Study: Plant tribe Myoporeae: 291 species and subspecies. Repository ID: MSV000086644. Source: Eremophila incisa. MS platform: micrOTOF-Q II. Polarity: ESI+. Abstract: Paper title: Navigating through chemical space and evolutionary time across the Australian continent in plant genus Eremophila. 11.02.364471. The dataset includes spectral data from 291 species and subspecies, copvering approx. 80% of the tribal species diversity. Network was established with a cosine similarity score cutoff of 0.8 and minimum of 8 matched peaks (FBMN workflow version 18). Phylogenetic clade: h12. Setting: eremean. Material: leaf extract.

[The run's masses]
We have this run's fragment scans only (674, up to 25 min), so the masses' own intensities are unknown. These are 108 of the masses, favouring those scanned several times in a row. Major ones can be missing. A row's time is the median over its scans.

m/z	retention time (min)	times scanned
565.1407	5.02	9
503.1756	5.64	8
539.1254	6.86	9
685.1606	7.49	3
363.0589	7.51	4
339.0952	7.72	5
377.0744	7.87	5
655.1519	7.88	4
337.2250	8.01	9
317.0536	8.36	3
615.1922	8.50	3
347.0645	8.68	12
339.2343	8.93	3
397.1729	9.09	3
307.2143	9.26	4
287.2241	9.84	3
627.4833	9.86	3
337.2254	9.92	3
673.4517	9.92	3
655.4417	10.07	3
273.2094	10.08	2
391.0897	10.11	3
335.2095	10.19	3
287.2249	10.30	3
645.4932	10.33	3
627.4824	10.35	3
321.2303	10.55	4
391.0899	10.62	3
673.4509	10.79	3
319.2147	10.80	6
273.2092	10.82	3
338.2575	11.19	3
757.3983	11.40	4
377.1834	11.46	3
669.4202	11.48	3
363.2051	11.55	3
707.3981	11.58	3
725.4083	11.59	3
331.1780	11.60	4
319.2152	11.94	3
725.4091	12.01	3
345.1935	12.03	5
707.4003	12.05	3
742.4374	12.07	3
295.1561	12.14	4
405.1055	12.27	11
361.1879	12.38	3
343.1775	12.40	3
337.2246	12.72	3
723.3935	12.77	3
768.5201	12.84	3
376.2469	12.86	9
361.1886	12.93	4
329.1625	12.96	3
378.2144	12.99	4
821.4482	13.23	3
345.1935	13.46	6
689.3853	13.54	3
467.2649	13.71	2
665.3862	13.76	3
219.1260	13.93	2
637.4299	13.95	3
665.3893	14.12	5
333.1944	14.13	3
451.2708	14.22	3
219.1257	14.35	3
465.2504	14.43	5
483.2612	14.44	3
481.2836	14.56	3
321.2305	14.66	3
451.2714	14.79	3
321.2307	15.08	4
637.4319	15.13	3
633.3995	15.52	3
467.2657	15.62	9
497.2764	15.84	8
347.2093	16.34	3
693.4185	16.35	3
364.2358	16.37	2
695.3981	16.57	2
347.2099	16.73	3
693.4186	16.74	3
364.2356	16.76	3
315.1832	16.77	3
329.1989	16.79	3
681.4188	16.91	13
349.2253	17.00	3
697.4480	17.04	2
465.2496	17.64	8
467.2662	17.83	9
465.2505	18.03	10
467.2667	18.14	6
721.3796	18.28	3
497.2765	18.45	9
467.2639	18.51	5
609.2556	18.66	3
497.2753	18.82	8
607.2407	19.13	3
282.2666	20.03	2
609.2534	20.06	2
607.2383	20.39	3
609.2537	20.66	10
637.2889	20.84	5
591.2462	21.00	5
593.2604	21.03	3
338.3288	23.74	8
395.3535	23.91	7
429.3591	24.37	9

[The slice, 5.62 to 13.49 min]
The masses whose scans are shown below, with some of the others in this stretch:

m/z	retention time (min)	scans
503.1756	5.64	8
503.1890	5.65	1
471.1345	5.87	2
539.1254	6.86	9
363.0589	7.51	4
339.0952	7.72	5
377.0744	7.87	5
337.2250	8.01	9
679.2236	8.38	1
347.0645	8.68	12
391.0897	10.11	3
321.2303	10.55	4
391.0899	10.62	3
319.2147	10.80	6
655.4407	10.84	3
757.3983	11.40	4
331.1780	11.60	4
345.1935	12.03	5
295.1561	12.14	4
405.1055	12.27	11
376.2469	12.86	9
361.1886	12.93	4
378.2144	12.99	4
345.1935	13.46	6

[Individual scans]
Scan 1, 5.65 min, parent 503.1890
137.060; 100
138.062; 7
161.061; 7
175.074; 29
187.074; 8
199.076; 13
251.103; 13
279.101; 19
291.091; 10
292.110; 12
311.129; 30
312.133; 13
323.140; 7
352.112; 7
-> [M+H-H2O]+ of C26H32O11; probably Dehydrodiconiferyl alcohol 4-O-beta-D-glucopyranoside, COc1cc(C2Oc3c(OC)cc(C=CCO)cc3C2CO)ccc1OC1OC(CO)C(O)C(O)C1O or a near isomer.
Assigned peaks:
137.060 = C8H9O2+
161.061 = C10H9O2+
175.074 = C11H11O2+
187.074 = C12H11O2+
199.076 = C13H11O2+
279.101 = C18H15O3+
311.129 = C19H19O4+
323.140 = C24H19O+
Chance of each structure for C26H32O11 [M+H-H2O]+:
Dehydrodiconiferyl alcohol 4-O-beta-D-glucopyranoside, COc1cc(C2Oc3c(OC)cc(C=CCO)cc3C2CO)ccc1OC1OC(CO)C(O)C(O)C1O (0.13)
none of these (0.87)

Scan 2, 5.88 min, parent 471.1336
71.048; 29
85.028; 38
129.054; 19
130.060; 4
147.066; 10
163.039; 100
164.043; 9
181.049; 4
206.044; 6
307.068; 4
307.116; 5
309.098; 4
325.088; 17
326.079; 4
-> Likely metal adduct ion.

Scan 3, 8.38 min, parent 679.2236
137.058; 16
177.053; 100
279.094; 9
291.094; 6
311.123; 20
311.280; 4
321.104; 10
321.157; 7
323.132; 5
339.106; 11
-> Best ion formula, uncertain: C32H39O16+. This scan alone may not settle the call.
Assigned peaks:
137.058 = C8H9O2+
177.053 = C10H9O3+
291.094 = C8H19O11+
321.104 = C9H21O12+
321.157 = C14H25O8+
323.132 = C13H23O9+
339.106 = C16H19O8+

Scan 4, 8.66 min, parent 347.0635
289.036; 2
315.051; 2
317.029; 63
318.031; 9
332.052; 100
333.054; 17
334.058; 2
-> Likely metal adduct ion. This scan alone may not settle the call.

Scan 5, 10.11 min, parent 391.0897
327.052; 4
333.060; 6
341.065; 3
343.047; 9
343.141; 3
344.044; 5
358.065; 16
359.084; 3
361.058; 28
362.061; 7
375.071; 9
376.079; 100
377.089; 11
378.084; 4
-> Likely metal adduct ion.

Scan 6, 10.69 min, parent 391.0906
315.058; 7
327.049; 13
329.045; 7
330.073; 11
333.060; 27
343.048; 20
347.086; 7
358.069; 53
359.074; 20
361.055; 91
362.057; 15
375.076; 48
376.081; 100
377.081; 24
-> Likely metal adduct ion.

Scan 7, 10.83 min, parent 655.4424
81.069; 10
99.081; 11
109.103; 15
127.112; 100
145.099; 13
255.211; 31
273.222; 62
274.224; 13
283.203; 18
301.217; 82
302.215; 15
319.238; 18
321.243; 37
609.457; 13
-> Best ion formula, uncertain: C36H63O10+.
Assigned peaks:
81.069 = C6H9+
99.081 = C6H11O+
127.112 = C8H15O+
255.211 = C19H27+
273.222 = C19H29O+
283.203 = C20H27O+
301.217 = C20H29O2+
321.243 = C20H33O3+
Chance of each structure for C36H62O10 [M+H]+:
CC(CCC(O)C(C)(C)O)C1C(O)CC2(C)C3CC(O)C4C(C)(C)C(OC5OC(CO)C(O)C(O)C5O)CCC45CC35CCC12C (0.38)
none of these (0.62)

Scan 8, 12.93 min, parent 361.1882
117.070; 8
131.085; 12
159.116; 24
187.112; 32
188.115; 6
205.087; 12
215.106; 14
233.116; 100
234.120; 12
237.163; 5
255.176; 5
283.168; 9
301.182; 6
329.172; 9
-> Best ion formula, uncertain: C17H29O8+. The call may need more than this one scan.
Assigned peaks:
117.070 = C9H9+
131.085 = C10H11+
159.116 = C12H15+
187.112 = C13H15O+
215.106 = C14H15O2+
233.116 = C14H17O3+

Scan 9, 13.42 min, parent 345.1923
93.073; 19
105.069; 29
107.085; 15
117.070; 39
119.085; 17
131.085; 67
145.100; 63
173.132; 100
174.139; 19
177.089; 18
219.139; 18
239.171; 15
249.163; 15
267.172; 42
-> Best ion formula, uncertain: C17H29O7+. The call may need more than this one scan.
Assigned peaks:
105.069 = C8H9+
107.085 = C8H11+
117.070 = C9H9+
119.085 = C9H11+
131.085 = C10H11+
173.132 = C13H17+
177.089 = C11H13O2+
219.139 = C14H19O2+
Chance of each structure for C17H28O7 [M+H]+:
C=CCOCC(COCC1CO1)(COCC1CO1)COCC1CO1 (0.07)
C=CCOCCOCC1OC2OC(C)(C)OC2C2OC(C)(C)OC12 (0.03)
none of these (0.90)

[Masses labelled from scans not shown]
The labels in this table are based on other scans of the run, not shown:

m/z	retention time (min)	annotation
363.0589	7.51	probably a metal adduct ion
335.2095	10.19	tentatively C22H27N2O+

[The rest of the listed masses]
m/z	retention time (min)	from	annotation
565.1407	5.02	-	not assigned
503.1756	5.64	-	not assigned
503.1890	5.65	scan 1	likely Dehydrodiconiferyl alcohol 4-O-beta-D-glucopyranoside or an isomer, C26H32O11 [M+H-H2O]+
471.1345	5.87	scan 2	probably a metal adduct ion
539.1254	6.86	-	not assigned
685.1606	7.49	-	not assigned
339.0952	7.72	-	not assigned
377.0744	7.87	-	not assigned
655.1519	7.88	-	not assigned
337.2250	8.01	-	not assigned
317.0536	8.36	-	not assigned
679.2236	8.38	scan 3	tentatively C32H39O16+
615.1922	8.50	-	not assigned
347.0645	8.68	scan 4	probably a metal adduct ion
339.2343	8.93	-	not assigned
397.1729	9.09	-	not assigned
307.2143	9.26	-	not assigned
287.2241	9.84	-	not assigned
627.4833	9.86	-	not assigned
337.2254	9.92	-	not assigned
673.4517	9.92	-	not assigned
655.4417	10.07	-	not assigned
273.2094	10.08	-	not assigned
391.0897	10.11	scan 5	probably a metal adduct ion
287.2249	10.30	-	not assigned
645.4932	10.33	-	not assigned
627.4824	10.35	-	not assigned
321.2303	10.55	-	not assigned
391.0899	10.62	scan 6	probably a metal adduct ion
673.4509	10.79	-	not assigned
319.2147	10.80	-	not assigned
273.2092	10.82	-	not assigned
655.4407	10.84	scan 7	tentatively C36H63O10+
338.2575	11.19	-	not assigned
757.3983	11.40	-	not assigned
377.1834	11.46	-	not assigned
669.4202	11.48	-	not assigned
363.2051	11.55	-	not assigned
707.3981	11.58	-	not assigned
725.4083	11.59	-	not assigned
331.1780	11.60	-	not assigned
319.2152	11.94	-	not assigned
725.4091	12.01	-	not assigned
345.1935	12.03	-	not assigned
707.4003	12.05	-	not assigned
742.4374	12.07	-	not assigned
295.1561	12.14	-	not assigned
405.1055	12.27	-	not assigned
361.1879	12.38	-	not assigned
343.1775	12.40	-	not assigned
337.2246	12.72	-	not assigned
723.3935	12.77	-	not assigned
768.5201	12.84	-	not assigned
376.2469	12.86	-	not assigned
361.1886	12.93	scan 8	tentatively C17H29O8+
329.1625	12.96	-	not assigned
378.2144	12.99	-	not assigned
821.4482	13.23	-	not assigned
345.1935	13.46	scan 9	tentatively C17H29O7+
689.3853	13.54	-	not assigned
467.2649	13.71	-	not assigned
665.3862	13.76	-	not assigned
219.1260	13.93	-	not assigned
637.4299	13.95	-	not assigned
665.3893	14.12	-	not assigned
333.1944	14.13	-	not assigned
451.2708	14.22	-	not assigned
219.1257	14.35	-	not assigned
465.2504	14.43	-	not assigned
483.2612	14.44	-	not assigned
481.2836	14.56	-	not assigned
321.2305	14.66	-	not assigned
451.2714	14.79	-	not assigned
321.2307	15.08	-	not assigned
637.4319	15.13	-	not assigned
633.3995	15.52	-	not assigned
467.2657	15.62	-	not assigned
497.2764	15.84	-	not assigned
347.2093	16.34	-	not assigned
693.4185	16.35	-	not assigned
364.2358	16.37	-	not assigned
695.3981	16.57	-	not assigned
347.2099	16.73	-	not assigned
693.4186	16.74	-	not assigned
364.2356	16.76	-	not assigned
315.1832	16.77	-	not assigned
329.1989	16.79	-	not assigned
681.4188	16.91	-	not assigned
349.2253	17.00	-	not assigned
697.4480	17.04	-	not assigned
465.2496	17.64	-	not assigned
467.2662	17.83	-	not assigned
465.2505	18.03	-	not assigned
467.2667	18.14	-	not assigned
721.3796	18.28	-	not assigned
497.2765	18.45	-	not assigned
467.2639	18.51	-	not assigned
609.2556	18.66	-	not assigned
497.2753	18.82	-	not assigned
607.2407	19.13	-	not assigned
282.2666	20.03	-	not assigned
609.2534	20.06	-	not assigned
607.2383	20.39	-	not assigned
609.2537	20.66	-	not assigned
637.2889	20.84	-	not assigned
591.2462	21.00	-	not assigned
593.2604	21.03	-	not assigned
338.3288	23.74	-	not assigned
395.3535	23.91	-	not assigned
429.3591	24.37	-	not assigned